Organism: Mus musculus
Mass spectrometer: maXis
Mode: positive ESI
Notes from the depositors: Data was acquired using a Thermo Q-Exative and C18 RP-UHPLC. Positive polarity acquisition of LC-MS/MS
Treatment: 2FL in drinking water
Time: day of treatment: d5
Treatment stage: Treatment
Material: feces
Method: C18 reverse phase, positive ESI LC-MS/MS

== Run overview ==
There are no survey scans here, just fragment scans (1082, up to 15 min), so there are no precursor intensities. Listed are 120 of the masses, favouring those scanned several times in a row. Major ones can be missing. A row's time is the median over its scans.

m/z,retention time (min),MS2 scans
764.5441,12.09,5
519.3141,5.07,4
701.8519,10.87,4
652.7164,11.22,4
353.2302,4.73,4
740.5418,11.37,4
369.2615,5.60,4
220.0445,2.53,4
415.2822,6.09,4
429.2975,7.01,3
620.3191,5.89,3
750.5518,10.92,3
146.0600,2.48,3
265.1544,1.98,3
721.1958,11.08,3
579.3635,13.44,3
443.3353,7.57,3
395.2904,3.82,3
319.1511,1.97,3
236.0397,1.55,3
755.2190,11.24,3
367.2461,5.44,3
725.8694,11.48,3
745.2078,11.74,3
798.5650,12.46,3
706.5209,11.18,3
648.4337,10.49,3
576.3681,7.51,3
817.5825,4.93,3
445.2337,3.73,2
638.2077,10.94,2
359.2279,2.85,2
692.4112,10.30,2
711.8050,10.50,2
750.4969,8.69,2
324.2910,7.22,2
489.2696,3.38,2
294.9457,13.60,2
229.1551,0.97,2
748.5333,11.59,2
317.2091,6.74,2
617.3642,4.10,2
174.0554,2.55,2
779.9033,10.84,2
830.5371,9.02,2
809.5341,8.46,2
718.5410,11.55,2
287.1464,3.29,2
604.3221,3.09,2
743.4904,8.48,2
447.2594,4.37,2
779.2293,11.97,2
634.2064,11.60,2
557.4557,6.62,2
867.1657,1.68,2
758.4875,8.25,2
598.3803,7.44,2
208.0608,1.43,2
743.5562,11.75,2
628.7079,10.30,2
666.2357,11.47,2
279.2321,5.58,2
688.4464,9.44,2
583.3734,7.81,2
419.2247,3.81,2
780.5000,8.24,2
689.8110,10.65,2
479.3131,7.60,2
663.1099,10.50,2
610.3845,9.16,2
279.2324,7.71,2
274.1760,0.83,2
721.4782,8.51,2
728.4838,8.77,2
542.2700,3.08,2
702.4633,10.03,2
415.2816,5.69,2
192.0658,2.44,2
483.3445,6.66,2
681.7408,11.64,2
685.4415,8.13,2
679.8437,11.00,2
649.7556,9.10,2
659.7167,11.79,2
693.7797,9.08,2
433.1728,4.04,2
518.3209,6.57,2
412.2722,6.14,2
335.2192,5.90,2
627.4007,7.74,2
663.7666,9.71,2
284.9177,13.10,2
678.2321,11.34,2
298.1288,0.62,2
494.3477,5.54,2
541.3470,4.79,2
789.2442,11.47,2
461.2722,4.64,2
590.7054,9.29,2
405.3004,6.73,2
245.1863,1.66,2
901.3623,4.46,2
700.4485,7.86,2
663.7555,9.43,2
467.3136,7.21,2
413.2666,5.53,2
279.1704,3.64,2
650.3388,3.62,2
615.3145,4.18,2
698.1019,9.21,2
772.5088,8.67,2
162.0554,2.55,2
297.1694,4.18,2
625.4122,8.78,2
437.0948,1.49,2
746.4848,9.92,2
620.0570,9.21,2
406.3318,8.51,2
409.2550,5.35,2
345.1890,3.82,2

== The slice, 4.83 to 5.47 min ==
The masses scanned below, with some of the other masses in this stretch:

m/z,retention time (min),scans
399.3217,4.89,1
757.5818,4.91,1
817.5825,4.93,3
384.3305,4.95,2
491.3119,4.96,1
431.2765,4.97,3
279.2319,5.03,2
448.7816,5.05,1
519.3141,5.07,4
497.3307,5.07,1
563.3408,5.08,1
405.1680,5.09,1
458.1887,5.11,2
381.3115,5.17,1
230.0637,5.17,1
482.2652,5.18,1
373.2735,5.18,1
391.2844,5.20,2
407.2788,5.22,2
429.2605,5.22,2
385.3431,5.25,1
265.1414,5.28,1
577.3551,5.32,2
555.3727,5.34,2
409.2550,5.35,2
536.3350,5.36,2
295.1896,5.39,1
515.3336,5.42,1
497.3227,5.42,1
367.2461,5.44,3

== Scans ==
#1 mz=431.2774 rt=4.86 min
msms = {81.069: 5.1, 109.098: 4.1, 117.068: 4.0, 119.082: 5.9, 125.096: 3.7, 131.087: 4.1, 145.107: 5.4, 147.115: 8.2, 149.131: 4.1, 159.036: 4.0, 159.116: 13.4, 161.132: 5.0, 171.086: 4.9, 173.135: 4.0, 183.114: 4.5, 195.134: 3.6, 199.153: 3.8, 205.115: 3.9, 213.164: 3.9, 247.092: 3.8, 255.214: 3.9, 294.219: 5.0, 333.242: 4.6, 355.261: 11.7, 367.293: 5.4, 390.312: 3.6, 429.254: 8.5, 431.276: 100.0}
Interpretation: Ion formula probably C24H40NaO5+.
Peak assignments: 431.276 precursor | 247.092 C12H16NaO4+ loss of C12H24O | 213.164 C16H21+ | 195.134 C10H20NaO2+ | 161.132 C12H17+ | 131.087 C10H11+ | 125.096 C8H13O+ | 81.069 C6H9+

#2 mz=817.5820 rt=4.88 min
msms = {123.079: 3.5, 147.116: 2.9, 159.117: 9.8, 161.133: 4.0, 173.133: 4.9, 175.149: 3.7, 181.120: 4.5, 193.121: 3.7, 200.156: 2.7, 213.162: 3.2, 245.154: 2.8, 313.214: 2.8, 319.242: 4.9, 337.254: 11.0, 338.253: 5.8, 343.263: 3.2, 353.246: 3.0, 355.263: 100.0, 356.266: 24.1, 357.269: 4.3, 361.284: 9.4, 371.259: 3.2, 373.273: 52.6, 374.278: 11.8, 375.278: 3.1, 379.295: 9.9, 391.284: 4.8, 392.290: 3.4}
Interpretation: Composition C48H81O10+; not identified further. Class: Steroids and steroid derivatives.
Peak assignments: 391.284 C24H39O4+ | 373.273 C24H37O3+ | 355.263 C24H35O2+ | 337.254 C24H33O+ | 319.242 C24H31+ | 173.133 C13H17+ | 161.133 C12H17+ | 159.117 C12H15+

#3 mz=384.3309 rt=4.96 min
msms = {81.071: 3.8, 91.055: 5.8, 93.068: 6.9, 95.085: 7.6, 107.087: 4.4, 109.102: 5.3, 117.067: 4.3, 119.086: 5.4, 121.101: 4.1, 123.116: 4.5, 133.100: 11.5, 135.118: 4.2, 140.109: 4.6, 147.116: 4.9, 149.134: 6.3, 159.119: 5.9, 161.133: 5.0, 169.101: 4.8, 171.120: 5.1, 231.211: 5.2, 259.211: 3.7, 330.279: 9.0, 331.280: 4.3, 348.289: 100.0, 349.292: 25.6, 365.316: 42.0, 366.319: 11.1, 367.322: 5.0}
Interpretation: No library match. No formula scored well. Fragments with one fitting formula: 161.133 C12H17+, 149.134 C11H17+, 119.086 C9H11+, 109.102 C8H13+, 95.085 C7H11+, 91.055 C7H7+.

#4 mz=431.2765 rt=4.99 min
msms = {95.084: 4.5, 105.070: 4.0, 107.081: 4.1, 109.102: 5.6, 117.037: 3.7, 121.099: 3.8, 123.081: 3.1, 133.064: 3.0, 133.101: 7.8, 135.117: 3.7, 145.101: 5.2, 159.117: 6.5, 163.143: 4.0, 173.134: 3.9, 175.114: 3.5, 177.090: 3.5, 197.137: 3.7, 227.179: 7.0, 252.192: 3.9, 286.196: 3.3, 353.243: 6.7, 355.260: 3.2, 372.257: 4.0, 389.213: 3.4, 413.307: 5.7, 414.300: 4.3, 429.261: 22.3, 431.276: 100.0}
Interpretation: Ion formula probably C24H40NaO5+.

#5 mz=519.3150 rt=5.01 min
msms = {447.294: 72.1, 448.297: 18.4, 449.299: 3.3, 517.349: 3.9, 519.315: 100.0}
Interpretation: Ion C24H48NaO10+, likely [M+Na]+ of C24H48O10; structure open. Class: Carboxylic acids and derivatives.
Candidates for C24H48O10 [M+Na]+, with the chance of each: CC(O)COC(C)COC(C)COC(C)COC(C)COC(C)COC(C)COCCC(=O)O: 0.22 | CC(O)COC(C)COC(C)COC(C)COC(C)COC(C)COC(C)COC(C)C(=O)O (in silico): 0.04 | CCCCCCCOCCOCCOCCOCCOCCOCCOCCOCCC(=O)O: 0.03 | CC(CO)OCC(C)OCC(C)OCC(C)OCC(C)OCC(C)OCC(C)OCCC(=O)O (in silico): 0.03 | something else: 0.68

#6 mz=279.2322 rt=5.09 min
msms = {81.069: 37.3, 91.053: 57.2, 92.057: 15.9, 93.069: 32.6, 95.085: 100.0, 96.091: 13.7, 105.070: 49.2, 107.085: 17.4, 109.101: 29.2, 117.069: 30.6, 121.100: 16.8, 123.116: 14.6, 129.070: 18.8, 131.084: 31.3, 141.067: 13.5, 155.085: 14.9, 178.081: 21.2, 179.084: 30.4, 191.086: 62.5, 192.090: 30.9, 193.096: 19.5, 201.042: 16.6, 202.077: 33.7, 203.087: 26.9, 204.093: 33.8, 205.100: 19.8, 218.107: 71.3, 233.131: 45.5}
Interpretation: Composition C18H31O2+; not identified further. Much of the strong signal is not assigned to this ion.

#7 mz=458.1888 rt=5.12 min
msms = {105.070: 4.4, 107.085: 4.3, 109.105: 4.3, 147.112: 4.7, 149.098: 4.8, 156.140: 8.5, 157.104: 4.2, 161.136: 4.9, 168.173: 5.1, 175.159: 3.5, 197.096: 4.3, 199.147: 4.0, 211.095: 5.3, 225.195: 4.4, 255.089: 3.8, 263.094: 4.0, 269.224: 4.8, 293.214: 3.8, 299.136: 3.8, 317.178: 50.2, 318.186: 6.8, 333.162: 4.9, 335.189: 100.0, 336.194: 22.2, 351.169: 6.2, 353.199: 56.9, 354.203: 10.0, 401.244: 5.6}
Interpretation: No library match. No formula scored well. Fragments with one fitting formula: 168.173 C11H22N+, 156.140 C9H18NO+.

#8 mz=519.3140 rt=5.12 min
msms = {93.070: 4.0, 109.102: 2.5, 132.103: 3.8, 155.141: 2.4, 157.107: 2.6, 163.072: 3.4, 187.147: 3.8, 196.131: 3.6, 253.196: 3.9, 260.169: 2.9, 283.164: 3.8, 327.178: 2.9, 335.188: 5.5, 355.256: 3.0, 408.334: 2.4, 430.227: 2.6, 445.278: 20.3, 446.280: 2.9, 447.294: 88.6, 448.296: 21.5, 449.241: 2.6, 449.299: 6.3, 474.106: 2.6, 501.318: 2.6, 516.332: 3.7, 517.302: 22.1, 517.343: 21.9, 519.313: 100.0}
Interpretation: Ion C24H48NaO10+, likely [M+Na]+ of C24H48O10; structure open. A better scan would help confirm this.
Peak assignments: 519.313 precursor | 253.196 C19H25+ | 93.070 C7H9+
Candidates for C24H48O10 [M+Na]+, with the chance of each: CC(O)COC(C)COC(C)COC(C)COC(C)COC(C)COC(C)COCCC(=O)O: 0.16 | CC(O)COC(C)COC(C)COC(C)COC(C)COC(C)COC(C)COC(C)C(=O)O (in silico): 0.03 | something else: 0.81

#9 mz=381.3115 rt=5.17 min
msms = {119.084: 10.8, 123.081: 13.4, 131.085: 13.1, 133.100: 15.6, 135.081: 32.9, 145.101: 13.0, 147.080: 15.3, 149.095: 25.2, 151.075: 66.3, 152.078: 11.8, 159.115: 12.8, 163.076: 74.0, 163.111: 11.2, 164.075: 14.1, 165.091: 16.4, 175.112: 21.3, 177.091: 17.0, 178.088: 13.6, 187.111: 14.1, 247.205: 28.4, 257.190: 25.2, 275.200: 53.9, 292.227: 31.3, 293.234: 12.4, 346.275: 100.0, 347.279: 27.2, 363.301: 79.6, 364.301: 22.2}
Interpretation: Ion formula probably C22H41N2O3+.
Peak assignments: 363.301 C22H39N2O2+ loss of H2O | 346.275 C22H36NO2+ loss of H2O + NH3 | 292.227 C18H30NO2+ loss of C4H11NO | 247.205 C17H27O+ loss of C5H14N2O2 | 187.111 C13H15O+ | 178.088 C10H12NO2+ | 177.091 C11H13O2+ | 175.112 C12H15O+ | 165.091 C10H13O2+ | 163.111 C11H15O+ | 163.076 C10H11O2+ | 151.075 C9H11O2+ | 149.095 C10H13O+ | 147.080 C10H11O+ | 145.101 C11H13+ | 135.081 C9H11O+ | 131.085 C10H11+ | 123.081 C8H11O+ | 119.084 C9H11+

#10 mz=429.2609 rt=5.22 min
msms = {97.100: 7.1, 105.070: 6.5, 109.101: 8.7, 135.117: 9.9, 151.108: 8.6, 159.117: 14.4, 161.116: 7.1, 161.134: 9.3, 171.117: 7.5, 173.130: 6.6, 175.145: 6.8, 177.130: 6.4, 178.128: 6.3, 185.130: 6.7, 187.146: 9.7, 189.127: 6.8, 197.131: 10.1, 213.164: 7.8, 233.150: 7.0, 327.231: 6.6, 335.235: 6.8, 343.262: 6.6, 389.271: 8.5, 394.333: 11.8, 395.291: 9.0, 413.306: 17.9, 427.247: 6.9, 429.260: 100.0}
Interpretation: Ion formula probably C24H38NaO5+. A better scan would help confirm this.
Peak assignments: 429.260 precursor | 389.271 C24H37O4+ loss of HNaO | 233.150 C13H22NaO2+ loss of C11H16O3 | 213.164 C16H21+ | 189.127 C13H17O+ | 171.117 C13H15+ | 161.116 C8H17O3+ | 159.117 C12H15+ | 151.108 C8H16NaO+ | 135.117 C10H15+ | 109.101 C8H13+ | 105.070 C8H9+ | 97.100 C7H13+

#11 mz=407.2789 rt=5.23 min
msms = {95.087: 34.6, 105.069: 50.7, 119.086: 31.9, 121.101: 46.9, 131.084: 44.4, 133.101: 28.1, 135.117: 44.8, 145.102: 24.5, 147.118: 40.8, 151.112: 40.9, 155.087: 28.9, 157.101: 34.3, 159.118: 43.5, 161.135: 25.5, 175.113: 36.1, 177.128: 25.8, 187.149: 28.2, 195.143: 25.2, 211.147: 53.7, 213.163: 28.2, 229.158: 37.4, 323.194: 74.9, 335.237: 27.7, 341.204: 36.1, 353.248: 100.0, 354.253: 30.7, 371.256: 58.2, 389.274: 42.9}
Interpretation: Ion C24H39O5+, likely [M+H]+ of C24H38O5; structure open. Class: Steroids and steroid derivatives.
Peak assignments: 371.256 C24H35O3+ loss of 2 H2O | 353.248 C24H33O2+ loss of 3 H2O | 335.237 C24H31O+ | 229.158 C16H21O+ loss of C8H18O4 | 213.163 C16H21+ loss of C8H18O5 | 211.147 C16H19+ | 187.149 C14H19+ | 177.128 C12H17O+ | 175.113 C12H15O+ | 159.118 C12H15+ | 157.101 C12H13+ | 155.087 C12H11+ | 151.112 C10H15O+ | 147.118 C11H15+ | 145.102 C11H13+ | 135.117 C10H15+ | 133.101 C10H13+ | 121.101 C9H13+ | 119.086 C9H11+ | 105.069 C8H9+
Candidates for C24H38O5 [M+H]+, with the chance of each: 6alpha,7alpha-Dihydroxy-3-oxo-5beta-cholan-24-oic Acid, CC(CCC(=O)O)C1CCC2C3C(O)C(O)C4CC(=O)CCC4(C)C3CCC12C: 0.06 | 2beta,3beta-Dihydroxy-6-oxo-5alpha-cholan-24-oic Acid, CC(CCC(=O)O)C1CCC2C3CC(=O)C4CC(O)C(O)CC4(C)C3CCC12C: 0.04 | something else: 0.90

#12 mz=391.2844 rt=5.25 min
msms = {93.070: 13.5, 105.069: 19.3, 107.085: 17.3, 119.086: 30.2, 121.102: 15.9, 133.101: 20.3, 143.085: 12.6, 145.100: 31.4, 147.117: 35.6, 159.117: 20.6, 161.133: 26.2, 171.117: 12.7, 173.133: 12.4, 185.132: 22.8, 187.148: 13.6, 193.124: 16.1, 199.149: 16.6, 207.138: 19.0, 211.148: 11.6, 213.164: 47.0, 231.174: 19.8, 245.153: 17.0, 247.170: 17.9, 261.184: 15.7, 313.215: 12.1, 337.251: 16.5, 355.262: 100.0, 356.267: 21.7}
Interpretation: Ion C24H39O4+, likely [M+H]+ of C24H38O4; structure open.
Peak assignments: 355.262 C24H35O2+ loss of 2 H2O | 337.251 C24H33O+ loss of 3 H2O | 313.215 C21H29O2+ | 261.184 C17H25O2+ loss of C7H14O2 | 247.170 C16H23O2+ loss of C8H16O2 | 245.153 C16H21O2+ loss of C8H18O2 | 231.174 C16H23O+ loss of C8H16O3 | 213.164 C16H21+ loss of C8H18O4 | 211.148 C16H19+ | 207.138 C13H19O2+ loss of C11H20O2 | 199.149 C15H19+ loss of C9H20O4 | 187.148 C14H19+ | 185.132 C14H17+ | 173.133 C13H17+ | 171.117 C13H15+ | 161.133 C12H17+ | 159.117 C12H15+ | 147.117 C11H15+ | 145.100 C11H13+ | 143.085 C11H11+ | 133.101 C10H13+ | 121.102 C9H13+ | 119.086 C9H11+ | 107.085 C8H11+ | 105.069 C8H9+ | 93.070 C7H9+
Candidates, with the chance of each: CC(CCC(=O)O)C1CCC2C3CC(=O)C4CC(O)CCC4(C)C3CCC12C as [M+H]+: 0.16 | 3beta,7beta-Dihydroxychol-5-en-24-oic Acid, CC(CCC(=O)O)C1CCC2C3C(O)C=C4CC(O)CCC4(C)C3CCC12C as [M+H]+: 0.06 | Muricholic acid, CC(CCC(=O)O)C1CCC2C3C(O)C(O)C4CC(O)CCC4(C)C3CCC12C as [M+H-H2O]+: 0.04 | 12alpha-hydroxy-3-oxo-5beta-cholan-24-oate, CC(CCC(=O)O)C1CCC2C3CCC4CC(=O)CCC4(C)C3CC(O)C12C as [M+H]+: 0.04 | something else: 0.70

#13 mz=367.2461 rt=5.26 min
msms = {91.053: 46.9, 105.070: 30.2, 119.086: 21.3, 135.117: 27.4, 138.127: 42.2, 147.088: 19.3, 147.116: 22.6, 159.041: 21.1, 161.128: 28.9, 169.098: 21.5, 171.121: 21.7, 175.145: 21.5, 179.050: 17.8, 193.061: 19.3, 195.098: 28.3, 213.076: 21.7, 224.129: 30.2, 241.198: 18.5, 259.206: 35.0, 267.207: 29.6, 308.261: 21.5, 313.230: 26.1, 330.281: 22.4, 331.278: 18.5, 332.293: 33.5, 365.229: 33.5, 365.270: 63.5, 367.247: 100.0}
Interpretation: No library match. No formula scored well. Fragments with one fitting formula: 135.117 C10H15+, 119.086 C9H11+, 105.070 C8H9+.

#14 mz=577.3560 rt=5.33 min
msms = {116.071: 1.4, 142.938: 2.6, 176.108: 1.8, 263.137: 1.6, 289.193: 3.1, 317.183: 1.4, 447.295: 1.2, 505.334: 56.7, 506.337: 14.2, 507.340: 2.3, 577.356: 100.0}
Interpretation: Ion formula probably C28H54N2O8P+. This ion alone may not settle the call.

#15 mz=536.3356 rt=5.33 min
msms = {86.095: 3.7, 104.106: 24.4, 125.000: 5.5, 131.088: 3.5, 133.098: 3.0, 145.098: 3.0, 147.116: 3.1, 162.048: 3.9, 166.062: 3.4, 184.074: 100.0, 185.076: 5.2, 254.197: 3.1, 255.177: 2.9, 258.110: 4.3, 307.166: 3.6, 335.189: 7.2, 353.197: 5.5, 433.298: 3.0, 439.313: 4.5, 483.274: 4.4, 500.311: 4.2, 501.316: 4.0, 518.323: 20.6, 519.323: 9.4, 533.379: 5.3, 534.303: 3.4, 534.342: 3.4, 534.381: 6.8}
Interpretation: Ion C26H51NO8P+, likely [M+H]+ of C26H50NO8P; structure open. Class: Glycerophospholipids.
Peak assignments: 518.323 C26H49NO7P+ loss of H2O | 500.311 C26H47NO6P+ loss of 2 H2O | 258.110 C8H21NO6P+ | 184.074 C5H15NO4P+ | 125.000 C2H6O4P+ | 104.106 C5H14NO+

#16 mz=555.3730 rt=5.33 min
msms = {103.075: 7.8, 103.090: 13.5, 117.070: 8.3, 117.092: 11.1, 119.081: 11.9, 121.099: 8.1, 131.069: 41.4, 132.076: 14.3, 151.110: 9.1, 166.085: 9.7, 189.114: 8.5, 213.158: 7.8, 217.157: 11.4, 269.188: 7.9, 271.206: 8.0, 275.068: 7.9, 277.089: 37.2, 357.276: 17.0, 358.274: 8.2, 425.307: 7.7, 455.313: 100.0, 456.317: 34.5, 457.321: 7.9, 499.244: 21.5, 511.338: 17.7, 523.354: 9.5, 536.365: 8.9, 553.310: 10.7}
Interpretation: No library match. No formula scored well. Fragments with one fitting formula: 119.081 C4H11N2O2+, 117.092 C6H13O2+, 117.070 C9H9+.

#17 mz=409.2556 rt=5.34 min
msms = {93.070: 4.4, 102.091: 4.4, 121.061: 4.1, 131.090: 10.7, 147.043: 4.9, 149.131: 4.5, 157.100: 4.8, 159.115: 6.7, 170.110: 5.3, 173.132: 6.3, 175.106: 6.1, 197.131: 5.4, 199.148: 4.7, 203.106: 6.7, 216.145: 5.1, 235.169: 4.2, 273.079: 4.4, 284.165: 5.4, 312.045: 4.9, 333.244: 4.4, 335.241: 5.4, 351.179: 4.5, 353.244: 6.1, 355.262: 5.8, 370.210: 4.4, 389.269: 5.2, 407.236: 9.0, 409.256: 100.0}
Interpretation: Ion formula probably C23H37O6+. The call may need more than this one scan.

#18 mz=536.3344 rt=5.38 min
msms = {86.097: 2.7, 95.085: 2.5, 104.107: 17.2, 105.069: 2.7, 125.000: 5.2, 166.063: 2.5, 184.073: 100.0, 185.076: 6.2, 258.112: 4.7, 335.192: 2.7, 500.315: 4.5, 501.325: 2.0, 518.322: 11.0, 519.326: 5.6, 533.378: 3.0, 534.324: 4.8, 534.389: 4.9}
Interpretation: Tentatively the lipid LPC 18:2;O (C26H50NO8P, [M+H]+).
Peak assignments: 518.322 C26H49NO7P+ loss of H2O | 500.315 C26H47NO6P+ loss of 2 H2O | 184.073 C5H15NO4P+ | 125.000 C2H6O4P+ | 104.107 C5H14NO+

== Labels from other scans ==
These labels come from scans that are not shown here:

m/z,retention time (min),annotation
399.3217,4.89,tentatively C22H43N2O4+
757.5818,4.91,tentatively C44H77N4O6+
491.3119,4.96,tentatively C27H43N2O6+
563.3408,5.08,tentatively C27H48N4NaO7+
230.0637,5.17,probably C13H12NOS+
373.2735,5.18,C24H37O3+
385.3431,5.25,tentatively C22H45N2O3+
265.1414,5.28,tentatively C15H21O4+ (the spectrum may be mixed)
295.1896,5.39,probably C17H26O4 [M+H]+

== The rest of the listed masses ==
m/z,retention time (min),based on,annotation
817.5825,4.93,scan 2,C48H81O10+
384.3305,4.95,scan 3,unknown
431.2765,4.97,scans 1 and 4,tentatively C24H40NaO5+
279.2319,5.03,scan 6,probably C18H31O2+ (the spectrum may be mixed)
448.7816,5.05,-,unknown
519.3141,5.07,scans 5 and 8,probably C24H48O10 [M+Na]+
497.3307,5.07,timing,probably [M+H]+ of the molecule that gives 519.3141 (C24H48O10)
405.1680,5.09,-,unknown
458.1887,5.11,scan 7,unknown
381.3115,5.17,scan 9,tentatively C22H41N2O3+
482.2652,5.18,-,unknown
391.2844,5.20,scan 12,probably C24H38O4 [M+H]+
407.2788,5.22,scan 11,probably C24H38O5 [M+H]+
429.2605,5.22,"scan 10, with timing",probably [M+Na]+ of the molecule that gives 407.2788 (C24H38O5)
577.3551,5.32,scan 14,tentatively C28H54N2O8P+
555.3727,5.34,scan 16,unknown
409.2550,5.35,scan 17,tentatively C23H37O6+
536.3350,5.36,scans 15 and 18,"tentatively LPC 18:2;O, C26H50NO8P [M+H]+"
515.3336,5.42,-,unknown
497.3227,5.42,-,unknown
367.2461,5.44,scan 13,unknown

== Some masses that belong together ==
- At 5.07 min, 2 masses probably come from one molecule, C24H48O10: 519.3141 [M+Na]+ and 497.3307 [M+H]+.
- At 5.22 min, 2 masses probably come from one molecule, C24H38O5: 407.2788 [M+H]+ and 429.2605 [M+Na]+.